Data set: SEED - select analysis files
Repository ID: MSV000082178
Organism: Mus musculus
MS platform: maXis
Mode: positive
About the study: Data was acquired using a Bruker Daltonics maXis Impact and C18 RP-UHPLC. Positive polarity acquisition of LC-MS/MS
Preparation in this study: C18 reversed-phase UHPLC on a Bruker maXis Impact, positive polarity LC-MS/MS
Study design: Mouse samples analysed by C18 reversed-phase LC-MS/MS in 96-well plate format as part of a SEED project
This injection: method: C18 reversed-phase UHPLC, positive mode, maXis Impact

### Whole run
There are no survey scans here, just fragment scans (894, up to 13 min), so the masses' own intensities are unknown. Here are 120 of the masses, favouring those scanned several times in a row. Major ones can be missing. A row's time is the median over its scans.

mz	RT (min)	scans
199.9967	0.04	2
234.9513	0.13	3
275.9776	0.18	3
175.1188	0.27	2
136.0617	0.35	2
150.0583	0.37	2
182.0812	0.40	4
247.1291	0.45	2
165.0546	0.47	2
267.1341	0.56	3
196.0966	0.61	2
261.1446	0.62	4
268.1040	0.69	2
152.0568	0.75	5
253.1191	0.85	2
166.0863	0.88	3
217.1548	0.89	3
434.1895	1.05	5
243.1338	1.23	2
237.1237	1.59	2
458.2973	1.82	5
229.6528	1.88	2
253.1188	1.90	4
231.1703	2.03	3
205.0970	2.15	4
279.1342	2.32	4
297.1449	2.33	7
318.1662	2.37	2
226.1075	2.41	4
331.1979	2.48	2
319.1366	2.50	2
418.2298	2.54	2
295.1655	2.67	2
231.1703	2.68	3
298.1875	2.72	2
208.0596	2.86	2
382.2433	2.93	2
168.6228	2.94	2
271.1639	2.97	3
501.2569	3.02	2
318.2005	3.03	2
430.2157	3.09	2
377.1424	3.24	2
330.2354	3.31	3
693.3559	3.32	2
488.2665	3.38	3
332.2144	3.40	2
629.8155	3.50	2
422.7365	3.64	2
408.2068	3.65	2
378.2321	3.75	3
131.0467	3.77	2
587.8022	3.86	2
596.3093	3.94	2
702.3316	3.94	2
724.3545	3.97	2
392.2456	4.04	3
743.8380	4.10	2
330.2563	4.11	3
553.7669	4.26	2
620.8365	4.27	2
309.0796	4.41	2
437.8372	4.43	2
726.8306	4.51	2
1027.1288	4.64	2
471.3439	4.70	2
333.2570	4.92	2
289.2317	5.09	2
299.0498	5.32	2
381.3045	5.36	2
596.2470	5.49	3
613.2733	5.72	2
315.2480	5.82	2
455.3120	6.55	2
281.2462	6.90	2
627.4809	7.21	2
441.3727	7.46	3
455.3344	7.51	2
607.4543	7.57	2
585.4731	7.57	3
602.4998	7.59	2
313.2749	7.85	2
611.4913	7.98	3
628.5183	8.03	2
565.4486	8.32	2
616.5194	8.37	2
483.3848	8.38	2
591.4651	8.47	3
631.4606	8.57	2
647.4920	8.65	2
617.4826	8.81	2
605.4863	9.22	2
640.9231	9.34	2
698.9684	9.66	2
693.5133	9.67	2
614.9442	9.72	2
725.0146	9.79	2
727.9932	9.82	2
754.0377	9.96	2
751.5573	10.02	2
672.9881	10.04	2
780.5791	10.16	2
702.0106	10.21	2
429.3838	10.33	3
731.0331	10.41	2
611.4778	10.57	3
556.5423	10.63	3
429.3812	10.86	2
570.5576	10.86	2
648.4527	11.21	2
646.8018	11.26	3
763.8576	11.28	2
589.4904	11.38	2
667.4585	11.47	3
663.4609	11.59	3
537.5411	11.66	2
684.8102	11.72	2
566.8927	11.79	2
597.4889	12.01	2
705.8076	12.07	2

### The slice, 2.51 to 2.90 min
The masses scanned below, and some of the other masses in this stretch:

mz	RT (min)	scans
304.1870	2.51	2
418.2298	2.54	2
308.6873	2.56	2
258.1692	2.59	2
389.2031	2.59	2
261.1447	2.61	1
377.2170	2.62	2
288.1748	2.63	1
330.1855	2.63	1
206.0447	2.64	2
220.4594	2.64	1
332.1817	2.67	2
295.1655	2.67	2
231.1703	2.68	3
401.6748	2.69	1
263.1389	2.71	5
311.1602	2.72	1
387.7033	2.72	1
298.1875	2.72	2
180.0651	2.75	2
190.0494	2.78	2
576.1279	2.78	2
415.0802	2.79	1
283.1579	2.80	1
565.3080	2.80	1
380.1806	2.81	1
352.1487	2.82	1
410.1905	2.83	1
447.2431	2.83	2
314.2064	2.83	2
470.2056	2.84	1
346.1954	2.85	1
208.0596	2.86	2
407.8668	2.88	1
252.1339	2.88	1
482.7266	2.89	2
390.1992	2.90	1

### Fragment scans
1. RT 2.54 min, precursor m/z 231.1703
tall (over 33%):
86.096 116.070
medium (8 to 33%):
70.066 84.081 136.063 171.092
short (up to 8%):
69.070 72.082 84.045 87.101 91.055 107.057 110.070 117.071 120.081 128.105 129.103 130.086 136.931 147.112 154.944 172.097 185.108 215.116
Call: Tentatively H-Ile-Val-OH, CCC(C)C(N)C(=O)NC(C(=O)O)C(C)C or a related isomer (C11H22N2O3, [M+H]+). Estimated probability 0.57.
Candidates for C11H22N2O3 [M+H]+, with the chance of each:
  H-Ile-Val-OH, CCC(C)C(N)C(=O)NC(C(=O)O)C(C)C: 0.11
  Leucylvaline, CC(C)CC(N)C(=O)NC(C(=O)O)C(C)C: 0.09
  other: 0.80
Peak formulas, by exact mass:
  69.070 C5H9+ (loss of C6H14N2O3)
  70.066 C4H8N+ (loss of C7H15NO3)
  84.081 C5H10N+ (loss of C6H13NO3)
  86.096 C5H12N+ (loss of C6H11NO3)
  91.055 C7H7+
  116.070 C5H10NO2+ (loss of C6H13NO)
  120.081 C8H10N+
  130.086 C6H12NO2+ (loss of C5H11NO)

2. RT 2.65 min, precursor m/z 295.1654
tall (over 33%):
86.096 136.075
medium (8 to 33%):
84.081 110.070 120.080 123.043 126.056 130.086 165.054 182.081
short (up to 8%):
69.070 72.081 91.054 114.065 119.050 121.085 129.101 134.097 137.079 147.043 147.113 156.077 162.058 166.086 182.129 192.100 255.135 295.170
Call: Tentatively H-Leu-Tyr-OH, CC(C)CC(N)C(=O)NC(Cc1ccc(O)cc1)C(=O)O or a related isomer (C15H22N2O4, [M+H]+). Estimated probability 0.54.
Peak formulas, by exact mass:
  84.081 C5H10N+
  86.096 C5H12N+
  119.050 C8H7O+ (loss of C7H16N2O3)
  120.080 C8H10N+ (loss of C7H13NO4)
  123.043 C7H7O2+ (loss of C8H16N2O2)
  126.056 C6H8NO2+ (loss of C9H15NO2)
  129.101 C6H13N2O+ (loss of C9H10O3)
  130.086 C6H12NO2+ (loss of C9H11NO2)
  136.075 C8H10NO+ (loss of C7H13NO3)
  147.043 C9H7O2+ (loss of C6H16N2O2)
  147.113 C6H15N2O2+ (loss of C9H8O2)
  165.054 C9H9O3+ (loss of C6H14N2O)
  166.086 C9H12NO2+ (loss of C6H11NO2)
  182.081 C9H12NO3+ (loss of C6H11NO)

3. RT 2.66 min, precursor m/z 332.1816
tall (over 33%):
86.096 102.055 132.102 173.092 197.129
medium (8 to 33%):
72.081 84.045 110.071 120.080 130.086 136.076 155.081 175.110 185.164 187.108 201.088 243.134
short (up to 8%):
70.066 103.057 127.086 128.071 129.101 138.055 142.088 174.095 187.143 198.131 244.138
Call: Ion C14H26N3O6+, likely [M+H]+ of C14H25N3O6; structure open. Estimated probability 0.85.
Peak formulas, by exact mass:
  70.066 C4H8N+
  72.081 C4H10N+
  84.045 C4H6NO+
  86.096 C5H12N+
  102.055 C4H8NO2+
  110.071 C5H8N3+
  120.080 C8H10N+
  127.086 C6H11N2O+
  128.071 C6H10NO2+
  129.101 C6H13N2O+
  130.086 C6H12NO2+
  132.102 C6H14NO2+
  136.076 C8H10NO+ (loss of C6H16N2O5)
  138.055 C7H8NO2+ (loss of C7H18N2O4)
  155.081 C7H11N2O2+ (loss of C7H15NO4)
  173.092 C7H13N2O3+ (loss of C7H13NO3)
  185.164 C10H21N2O+ (loss of C4H5NO5)
  187.108 C8H15N2O3+ (loss of C6H11NO3)
  187.143 C9H19N2O2+ (loss of C5H7NO4)
  197.129 C10H17N2O2+ (loss of C4H9NO4)
  243.134 C11H19N2O4+ (loss of C3H7NO2)

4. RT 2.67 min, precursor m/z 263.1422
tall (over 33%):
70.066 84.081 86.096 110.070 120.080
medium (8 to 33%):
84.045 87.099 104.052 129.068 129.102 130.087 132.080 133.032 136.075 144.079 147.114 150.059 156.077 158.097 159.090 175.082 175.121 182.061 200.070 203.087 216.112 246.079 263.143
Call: Ion C11H23N2O3S+, likely [M+H]+ of C11H22N2O3S; structure open. Estimated probability 0.93.
Peak formulas, by exact mass:
  70.066 C4H8N+ (loss of C7H15NO3S)
  84.045 C4H6NO+ (loss of C7H17NO2S)
  84.081 C5H10N+ (loss of C6H13NO3S)
  86.096 C5H12N+ (loss of C6H11NO3S)
  104.052 C4H10NS+ (loss of C7H13NO3)
  120.080 C8H10N+
  129.068 C10H9+
  129.102 C6H13N2O+ (loss of C5H10O2S)
  130.087 C6H12NO2+ (loss of C5H11NOS)
  132.080 C9H10N+
  133.032 C5H9O2S+ (loss of C6H14N2O)
  136.075 C8H10NO+
  144.079 C10H10N+
  150.059 C5H12NO2S+ (loss of C6H11NO)
  158.097 C11H12N+
  175.121 C11H15N2+
  263.143 C11H23N2O3S+ precursor

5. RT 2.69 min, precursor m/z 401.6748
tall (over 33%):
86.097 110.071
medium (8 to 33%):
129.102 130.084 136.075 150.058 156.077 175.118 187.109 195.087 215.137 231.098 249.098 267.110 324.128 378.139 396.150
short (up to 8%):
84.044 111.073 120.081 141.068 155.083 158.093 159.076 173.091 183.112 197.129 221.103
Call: By mass alone: 120.081 C8H10N+, 86.097 C5H12N+, 84.044 C4H6NO+. Commonly read as 86.097 (leucine or isoleucine immonium), though other structures fit.

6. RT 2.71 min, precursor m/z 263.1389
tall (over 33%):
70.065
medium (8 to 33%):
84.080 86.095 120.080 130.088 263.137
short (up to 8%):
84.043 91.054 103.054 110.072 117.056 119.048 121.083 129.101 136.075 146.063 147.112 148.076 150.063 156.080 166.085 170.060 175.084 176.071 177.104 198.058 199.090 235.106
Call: Likely Prolylyphenylalanine, O=C(O)C(Cc1ccccc1)NC(=O)C1CCCN1 or a close isomer (C14H18N2O3, [M+H]+). Estimated probability 0.73.
Peak formulas, by exact mass:
  70.065 C4H8N+ (loss of C10H11NO3)
  84.043 C4H6NO+ (loss of C10H13NO2)
  84.080 C5H10N+ (loss of C9H9NO3)
  86.095 C5H12N+ (loss of C9H7NO3)
  120.080 C8H10N+ (loss of C6H9NO3)
  136.075 C8H10NO+ (loss of C6H9NO2)
  156.080 C11H10N+ (loss of C3H9NO3)
  166.085 C9H12NO2+ (loss of C5H7NO)
  170.060 C11H8NO+

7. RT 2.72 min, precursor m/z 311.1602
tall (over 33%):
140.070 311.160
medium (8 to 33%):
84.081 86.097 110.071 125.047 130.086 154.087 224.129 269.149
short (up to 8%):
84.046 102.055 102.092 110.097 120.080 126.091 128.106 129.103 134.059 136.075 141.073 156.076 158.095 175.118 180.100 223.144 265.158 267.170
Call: Ion C15H23N2O5+, likely [M+H]+ of C15H22N2O5; structure open. Estimated probability 0.93. Class: Carboxylic acids and derivatives.
Candidates for C15H22N2O5 [M+H]+, with the chance of each:
  COc1cn(CCCCC(NC(C)=O)C(=O)O)c(C)cc1=O (in silico): 0.07
  CCc1c(O)c(=O)ccn1CCCCC(NC(C)=O)C(=O)O (in silico): 0.03
  other: 0.90
Peak formulas, by exact mass:
  84.046 C4H6NO+
  84.081 C5H10N+
  86.097 C5H12N+
  110.097 C7H12N+
  120.080 C8H10N+ (loss of C7H13NO5)
  126.091 C7H12NO+ (loss of C8H11NO4)
  129.103 C6H13N2O+ (loss of C9H10O4)
  130.086 C6H12NO2+ (loss of C9H11NO3)
  134.059 C8H8NO+ (loss of C7H15NO4)
  136.075 C8H10NO+ (loss of C7H13NO4)
  140.070 C7H10NO2+ (loss of C8H13NO3)
  154.087 C8H12NO2+ (loss of C7H11NO3)
  158.095 C11H12N+ (loss of C4H11NO5)
  180.100 C10H14NO2+ (loss of C5H9NO3)
  223.144 C12H19N2O2+ (loss of C3H4O3)
  224.129 C12H18NO3+ (loss of C3H5NO2)
  267.170 C14H23N2O3+ (loss of CO2)
  269.149 C13H21N2O4+ (loss of C2H2O)
  311.160 C15H23N2O5+ precursor

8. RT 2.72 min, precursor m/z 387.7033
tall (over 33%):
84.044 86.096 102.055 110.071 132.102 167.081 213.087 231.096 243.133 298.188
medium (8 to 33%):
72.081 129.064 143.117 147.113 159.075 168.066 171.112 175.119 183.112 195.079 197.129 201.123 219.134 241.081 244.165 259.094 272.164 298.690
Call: By mass alone: 102.055 C4H8NO2+, 86.096 C5H12N+, 84.044 C4H6NO+, 72.081 C4H10N+. Commonly read as 86.096 (leucine or isoleucine immonium), 84.044 (glutamate or glutamine fragment), though other structures fit.

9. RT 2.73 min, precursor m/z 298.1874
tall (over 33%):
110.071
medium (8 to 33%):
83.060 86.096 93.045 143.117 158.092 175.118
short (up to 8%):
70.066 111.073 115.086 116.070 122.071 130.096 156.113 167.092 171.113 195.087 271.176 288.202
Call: By mass alone: 86.096 C5H12N+, 83.060 C4H7N2+. Commonly read as 86.096 (leucine or isoleucine immonium), though other structures fit. Candidate ion formulas, none certain: C13H24N5O3+ 0.19.

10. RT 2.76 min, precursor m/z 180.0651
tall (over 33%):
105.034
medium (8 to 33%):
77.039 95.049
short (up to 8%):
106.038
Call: Ion formula C9H10NO3+; adduct and structure open. Estimated probability 1.00.
Peak formulas, by exact mass:
  77.039 C6H5+ (loss of C3H5NO3)
  95.049 C6H7O+ (loss of C3H3NO2)
  105.034 C7H5O+ (loss of C2H5NO2)

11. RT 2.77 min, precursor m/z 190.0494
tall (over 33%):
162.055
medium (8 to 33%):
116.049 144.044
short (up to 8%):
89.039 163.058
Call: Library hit: Kynurenic acid; C10H7NO3; [M+H]+; O=C(O)c1cc(O)c2ccccc2n1. Alternative with the same formula: 1-oxo-1,2-dihydroisoquinoline-3-carboxylic acid (O=C(O)c1cc2ccccc2c(=O)[nH]1).
Peak formulas, by exact mass:
  89.039 C7H5+ (loss of C3H3NO3)
  116.049 C8H6N+ (loss of C2H2O3)
  144.044 C9H6NO+ (loss of CH2O2)
  162.055 C9H8NO2+ (loss of CO)

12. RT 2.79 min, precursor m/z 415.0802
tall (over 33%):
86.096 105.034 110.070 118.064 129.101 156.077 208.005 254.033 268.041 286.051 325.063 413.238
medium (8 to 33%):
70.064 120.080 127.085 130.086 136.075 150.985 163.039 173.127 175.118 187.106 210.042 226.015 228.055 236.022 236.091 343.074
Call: By mass alone: 120.080 C8H10N+, 86.096 C5H12N+, 70.064 C4H8N+. Commonly read as 120.080 (phenylalanine immonium), 86.096 (leucine or isoleucine immonium), 70.064 (proline immonium), though other structures fit. Candidate ion formulas, none certain: C16H19N2O9S+ 0.22.

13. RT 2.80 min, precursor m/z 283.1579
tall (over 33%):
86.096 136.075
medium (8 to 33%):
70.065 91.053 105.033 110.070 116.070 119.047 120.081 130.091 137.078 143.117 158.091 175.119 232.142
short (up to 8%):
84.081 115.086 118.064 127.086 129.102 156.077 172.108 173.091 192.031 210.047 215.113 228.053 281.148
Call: By mass alone: 120.081 C8H10N+, 116.070 C5H10NO2+, 115.086 C5H11N2O+, 86.096 C5H12N+, 84.081 C5H10N+, 70.065 C4H8N+. Commonly read as 86.096 (leucine or isoleucine immonium), 70.065 (proline immonium), though other structures fit.

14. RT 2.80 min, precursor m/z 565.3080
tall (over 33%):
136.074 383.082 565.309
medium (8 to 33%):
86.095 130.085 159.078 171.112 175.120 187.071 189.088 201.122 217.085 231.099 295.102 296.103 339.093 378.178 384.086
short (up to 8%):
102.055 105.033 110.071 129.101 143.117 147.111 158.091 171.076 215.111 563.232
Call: By mass alone: 102.055 C4H8NO2+, 86.095 C5H12N+. Commonly read as 86.095 (leucine or isoleucine immonium), though other structures fit.

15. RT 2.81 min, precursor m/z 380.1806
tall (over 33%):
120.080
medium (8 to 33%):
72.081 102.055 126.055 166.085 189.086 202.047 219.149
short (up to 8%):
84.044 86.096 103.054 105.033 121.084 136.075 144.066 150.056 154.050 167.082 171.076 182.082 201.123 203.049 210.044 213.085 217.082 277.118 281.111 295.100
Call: Ion C18H26N3O6+, likely [M+H]+ of C18H25N3O6; structure open. Estimated probability 0.79.
Candidates for C18H25N3O6 [M+H]+, with the chance of each:
  Val-Phe-Asp, CC(C)C(N)C(=O)NC(Cc1ccccc1)C(=O)NC(CC(=O)O)C(=O)O: 0.20
  other: 0.80
Peak formulas, by exact mass:
  72.081 C4H10N+
  102.055 C4H8NO2+
  105.033 C7H5O+
  120.080 C8H10N+
  126.055 C6H8NO2+
  144.066 C6H10NO3+
  154.050 C7H8NO3+
  166.085 C9H12NO2+
  167.082 C8H11N2O2+
  171.076 C7H11N2O3+
  189.086 C7H13N2O4+ (loss of C11H13NO2)
  219.149 C13H19N2O+ (loss of C5H7NO5)
  281.111 C13H17N2O5+ (loss of C5H9NO)

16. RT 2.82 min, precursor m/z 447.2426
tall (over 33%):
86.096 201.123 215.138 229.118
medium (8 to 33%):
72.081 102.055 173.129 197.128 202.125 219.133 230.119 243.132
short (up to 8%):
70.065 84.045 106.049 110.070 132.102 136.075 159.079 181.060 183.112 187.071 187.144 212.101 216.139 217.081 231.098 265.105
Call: Ion C19H35N4O8+, likely [M+H]+ of C19H34N4O8; structure open. Estimated probability 0.96.
Candidates for C19H34N4O8 [M+H]+, with the chance of each:
  CC(C)CC(NC(=O)C(CCC(=O)O)NC(=O)C(N)C(C)C)C(=O)NC(CO)C(=O)O (in silico): 0.12
  CCC(C)C(NC(=O)C(CCC(=O)O)NC(=O)C(N)C(C)C)C(=O)NC(CO)C(=O)O (in silico): 0.05
  other: 0.83
Peak formulas, by exact mass:
  72.081 C4H10N+
  84.045 C4H6NO+
  86.096 C5H12N+
  102.055 C4H8NO2+
  106.049 C3H8NO3+
  110.070 C5H8N3+
  132.102 C6H14NO2+
  136.075 C8H10NO+
  173.129 C8H17N2O2+
  181.060 C8H9N2O3+
  183.112 C9H15N2O2+
  187.071 C7H11N2O4+
  187.144 C9H19N2O2+
  197.128 C10H17N2O2+
  201.123 C9H17N2O3+
  212.101 C9H14N3O3+
  215.138 C10H19N2O3+
  217.081 C8H13N2O5+
  219.133 C9H19N2O4+
  229.118 C10H17N2O4+
  231.098 C9H15N2O5+
  243.132 C11H19N2O4+

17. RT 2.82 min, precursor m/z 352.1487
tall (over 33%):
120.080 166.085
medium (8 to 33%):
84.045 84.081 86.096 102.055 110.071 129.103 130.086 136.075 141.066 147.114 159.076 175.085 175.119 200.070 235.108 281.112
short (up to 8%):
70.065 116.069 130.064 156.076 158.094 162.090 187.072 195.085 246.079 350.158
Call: Tentatively Ala-Asp-Phe, CC(N)C(=O)NC(CC(=O)O)C(=O)NC(Cc1ccccc1)C(=O)O or a related isomer (C16H21N3O6, [M+H]+). Estimated probability 0.62.
Peak formulas, by exact mass:
  70.065 C4H8N+
  84.045 C4H6NO+
  84.081 C5H10N+
  86.096 C5H12N+
  102.055 C4H8NO2+
  110.071 C5H8N3+
  120.080 C8H10N+
  129.103 C6H13N2O+
  130.064 C9H8N+
  130.086 C6H12NO2+
  136.075 C8H10NO+
  141.066 C6H9N2O2+
  156.076 C6H10N3O2+ (loss of C10H12O4)
  159.076 C6H11N2O3+ (loss of C10H11NO3)
  162.090 C10H12NO+ (loss of C6H10N2O5)
  166.085 C9H12NO2+ (loss of C7H10N2O4)
  175.085 C10H11N2O+ (loss of C6H11NO5)
  187.072 C7H11N2O4+ (loss of C9H11NO2)
  195.085 C7H15O6+ (loss of C9H7N3)
  200.070 C12H10NO2+ (loss of C4H12N2O4)
  235.108 C12H15N2O3+ (loss of C4H7NO3)
  281.112 C13H17N2O5+ (loss of C3H5NO)

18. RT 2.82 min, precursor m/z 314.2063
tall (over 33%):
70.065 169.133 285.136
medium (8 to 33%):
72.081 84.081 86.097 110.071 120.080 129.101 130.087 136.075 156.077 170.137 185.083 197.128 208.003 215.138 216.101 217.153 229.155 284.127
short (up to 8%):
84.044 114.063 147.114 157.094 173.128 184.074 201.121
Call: Tentatively Pro-Val-Val, CC(C)C(NC(=O)C(NC(=O)C1CCCN1)C(C)C)C(=O)O or a related isomer (C15H27N3O4, [M+H]+). Estimated probability 0.65.
Peak formulas, by exact mass:
  70.065 C4H8N+
  72.081 C4H10N+
  84.044 C4H6NO+
  84.081 C5H10N+
  86.097 C5H12N+
  110.071 C5H8N3+
  120.080 C8H10N+ (loss of C7H18N2O4)
  129.101 C6H13N2O+ (loss of C9H15NO3)
  130.087 C6H12NO2+ (loss of C9H16N2O2)
  136.075 C8H10NO+ (loss of C7H18N2O3)
  156.077 C6H10N3O2+ (loss of C9H18O2)
  169.133 C9H17N2O+ (loss of C6H11NO3)
  173.128 C8H17N2O2+ (loss of C7H11NO2)
  197.128 C10H17N2O2+ (loss of C5H11NO2)
  201.121 C9H17N2O3+ (loss of C6H11NO)
  215.138 C10H19N2O3+ (loss of C5H9NO)
  217.153 C10H21N2O3+ (loss of C5H7NO)
  229.155 C11H21N2O3+ (loss of C4H7NO)

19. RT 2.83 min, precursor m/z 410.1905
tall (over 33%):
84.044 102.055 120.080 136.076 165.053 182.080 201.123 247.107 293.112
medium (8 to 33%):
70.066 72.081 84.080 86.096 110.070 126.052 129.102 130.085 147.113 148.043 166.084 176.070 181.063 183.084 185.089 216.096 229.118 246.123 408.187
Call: Tentatively Glu-Val-Tyr, CC(C)C(NC(=O)C(N)CCC(=O)O)C(=O)NC(Cc1ccc(O)cc1)C(=O)O or a related isomer (C19H27N3O7, [M+H]+). Estimated probability 0.52.
Candidates for C19H27N3O7 [M+H]+, with the chance of each:
  Glu-Val-Tyr, CC(C)C(NC(=O)C(N)CCC(=O)O)C(=O)NC(Cc1ccc(O)cc1)C(=O)O: 0.08
  Val-Glu-Tyr, CC(C)C(N)C(=O)NC(CCC(=O)O)C(=O)NC(Cc1ccc(O)cc1)C(=O)O: 0.05
  other: 0.87
Peak formulas, by exact mass:
  70.066 C4H8N+
  72.081 C4H10N+
  84.044 C4H6NO+
  84.080 C5H10N+
  86.096 C5H12N+
  102.055 C4H8NO2+
  110.070 C5H8N3+
  120.080 C8H10N+
  129.102 C6H13N2O+
  130.085 C6H12NO2+
  136.076 C8H10NO+
  147.113 C6H15N2O2+
  165.053 C9H9O3+
  176.070 C10H10NO2+
  182.080 C9H12NO3+
  201.123 C9H17N2O3+
  216.096 C8H14N3O4+ (loss of C11H14O3)
  229.118 C10H17N2O4+ (loss of C9H11NO3)
  246.123 C13H16N3O2+ (loss of C6H12O5)
  247.107 C13H15N2O3+ (loss of C6H13NO4)
  293.112 C14H17N2O5+ (loss of C5H11NO2)

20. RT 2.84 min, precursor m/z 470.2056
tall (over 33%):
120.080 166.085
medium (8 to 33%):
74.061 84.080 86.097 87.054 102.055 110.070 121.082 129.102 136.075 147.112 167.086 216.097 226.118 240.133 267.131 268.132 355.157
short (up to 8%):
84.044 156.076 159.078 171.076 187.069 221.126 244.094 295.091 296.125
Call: By mass alone: 147.112 C6H15N2O2+, 120.080 C8H10N+, 102.055 C4H8NO2+, 87.054 C3H7N2O+, 86.097 C5H12N+, 84.080 C5H10N+, 84.044 C4H6NO+, 74.061 C3H8NO+. Commonly read as 120.080 (phenylalanine immonium), 84.080 (lysine or pipecolate immonium), though other structures fit.

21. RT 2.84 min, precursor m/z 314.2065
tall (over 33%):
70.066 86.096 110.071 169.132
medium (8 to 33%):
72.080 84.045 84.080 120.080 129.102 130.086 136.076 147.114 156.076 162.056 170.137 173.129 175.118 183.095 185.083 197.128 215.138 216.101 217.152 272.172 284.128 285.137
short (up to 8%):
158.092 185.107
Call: Tentatively Pro-Val-Val, CC(C)C(NC(=O)C(NC(=O)C1CCCN1)C(C)C)C(=O)O or a related isomer (C15H27N3O4, [M+H]+). A better scan would help confirm this. Estimated probability 0.60.
Peak formulas, by exact mass:
  70.066 C4H8N+
  72.080 C4H10N+
  84.045 C4H6NO+
  84.080 C5H10N+
  86.096 C5H12N+
  110.071 C5H8N3+
  120.080 C8H10N+ (loss of C7H18N2O4)
  129.102 C6H13N2O+ (loss of C9H15NO3)
  130.086 C6H12NO2+ (loss of C9H16N2O2)
  136.076 C8H10NO+ (loss of C7H18N2O3)
  147.114 C6H15N2O2+ (loss of C9H13NO2)
  156.076 C6H10N3O2+ (loss of C9H18O2)
  158.092 C6H12N3O2+ (loss of C9H16O2)
  162.056 C9H8NO2+
  169.132 C9H17N2O+ (loss of C6H11NO3)
  173.129 C8H17N2O2+ (loss of C7H11NO2)
  185.107 C12H13N2+
  197.128 C10H17N2O2+ (loss of C5H11NO2)
  215.138 C10H19N2O3+ (loss of C5H9NO)

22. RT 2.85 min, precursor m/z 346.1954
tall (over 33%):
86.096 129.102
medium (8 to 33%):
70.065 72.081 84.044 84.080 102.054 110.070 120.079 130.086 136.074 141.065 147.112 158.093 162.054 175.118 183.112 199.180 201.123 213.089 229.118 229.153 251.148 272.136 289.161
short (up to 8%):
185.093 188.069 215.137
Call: Ion C15H28N3O6+, likely [M+H]+ of C15H27N3O6; structure open. A better scan would help confirm this. Estimated probability 0.85.
Candidates for C15H27N3O6 [M+H]+, with the chance of each:
  Glu-Val-Val, CC(C)C(NC(=O)C(NC(=O)C(N)CCC(=O)O)C(C)C)C(=O)O: 0.30
  other: 0.70
Peak formulas, by exact mass:
  70.065 C4H8N+
  72.081 C4H10N+
  84.044 C4H6NO+
  84.080 C5H10N+
  86.096 C5H12N+
  102.054 C4H8NO2+
  110.070 C5H8N3+
  129.102 C6H13N2O+
  130.086 C6H12NO2+
  141.065 C6H9N2O2+
  147.112 C6H15N2O2+ (loss of C9H13NO4)
  158.093 C6H12N3O2+ (loss of C9H16O4)
  162.054 C9H8NO2+
  183.112 C9H15N2O2+ (loss of C6H13NO4)
  188.069 C11H10NO2+
  199.180 C11H23N2O+ (loss of C4H5NO5)
  201.123 C9H17N2O3+ (loss of C6H11NO3)
  215.137 C10H19N2O3+ (loss of C5H9NO3)
  229.118 C10H17N2O4+ (loss of C5H11NO2)
  229.153 C11H21N2O3+ (loss of C4H7NO3)
  251.148 C11H23O6+ (loss of C4H5N3)

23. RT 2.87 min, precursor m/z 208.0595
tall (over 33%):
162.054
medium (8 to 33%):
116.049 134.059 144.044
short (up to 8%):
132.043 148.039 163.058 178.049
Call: Ion C10H10NO4+, likely [M+H]+ of C10H9NO4; structure open. Estimated probability 1.00.
Candidates for C10H9NO4 [M+H]+, with the chance of each:
  2-(7-hydroxy-2-oxo-1,3-dihydroindol-3-yl)acetic acid, O=C(O)CC1C(=O)Nc2c(O)cccc21: 0.14
  2-(6-hydroxy-2-oxo-1,3-dihydroindol-3-yl)acetic acid, O=C(O)CC1C(=O)Nc2cc(O)ccc21: 0.05
  2-(5-hydroxy-2-oxo-1,3-dihydroindol-3-yl)acetic acid, O=C(O)CC1C(=O)Nc2ccc(O)cc21 (in silico): 0.03
  other: 0.78
Peak formulas, by exact mass:
  116.049 C8H6N+ (loss of C2H4O4)
  134.059 C8H8NO+ (loss of C2H2O3)
  144.044 C9H6NO+ (loss of CH2O2 + H2O)
  148.039 C8H6NO2+ (loss of C2H4O2)
  162.054 C9H8NO2+ (loss of CH2O2)

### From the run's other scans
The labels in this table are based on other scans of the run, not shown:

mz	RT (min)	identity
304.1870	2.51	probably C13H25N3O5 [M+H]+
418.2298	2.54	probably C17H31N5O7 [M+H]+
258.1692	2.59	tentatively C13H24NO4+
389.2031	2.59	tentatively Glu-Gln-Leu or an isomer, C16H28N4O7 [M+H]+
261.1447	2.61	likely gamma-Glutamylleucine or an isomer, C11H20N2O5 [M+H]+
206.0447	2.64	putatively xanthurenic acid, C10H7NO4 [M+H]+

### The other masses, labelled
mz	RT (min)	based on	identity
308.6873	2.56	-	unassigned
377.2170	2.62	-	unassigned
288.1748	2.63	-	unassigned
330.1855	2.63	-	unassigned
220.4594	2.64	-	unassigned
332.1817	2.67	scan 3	probably C14H25N3O6 [M+H]+
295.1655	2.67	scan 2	tentatively H-Leu-Tyr-OH or an isomer, C15H22N2O4 [M+H]+
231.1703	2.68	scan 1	tentatively H-Ile-Val-OH or an isomer, C11H22N2O3 [M+H]+
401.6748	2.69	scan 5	unassigned
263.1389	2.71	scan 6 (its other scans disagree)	likely Prolylyphenylalanine or an isomer, C14H18N2O3 [M+H]+
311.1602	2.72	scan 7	probably C15H22N2O5 [M+H]+
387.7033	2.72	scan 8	unassigned
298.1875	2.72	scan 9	unassigned
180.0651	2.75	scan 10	C9H10NO3+
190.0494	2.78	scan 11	putatively Kynurenic acid or an isomer, C10H7NO3 [M+H]+
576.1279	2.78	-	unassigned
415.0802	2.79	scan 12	unassigned
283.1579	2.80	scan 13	unassigned
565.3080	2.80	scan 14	unassigned
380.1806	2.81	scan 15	probably C18H25N3O6 [M+H]+
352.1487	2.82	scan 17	tentatively Ala-Asp-Phe or an isomer, C16H21N3O6 [M+H]+
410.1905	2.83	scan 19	tentatively Glu-Val-Tyr or an isomer, C19H27N3O7 [M+H]+
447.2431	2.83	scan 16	probably C19H34N4O8 [M+H]+
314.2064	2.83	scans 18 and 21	tentatively Pro-Val-Val or an isomer, C15H27N3O4 [M+H]+
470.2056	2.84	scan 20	unassigned
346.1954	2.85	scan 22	probably C15H27N3O6 [M+H]+
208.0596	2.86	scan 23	probably C10H9NO4 [M+H]+
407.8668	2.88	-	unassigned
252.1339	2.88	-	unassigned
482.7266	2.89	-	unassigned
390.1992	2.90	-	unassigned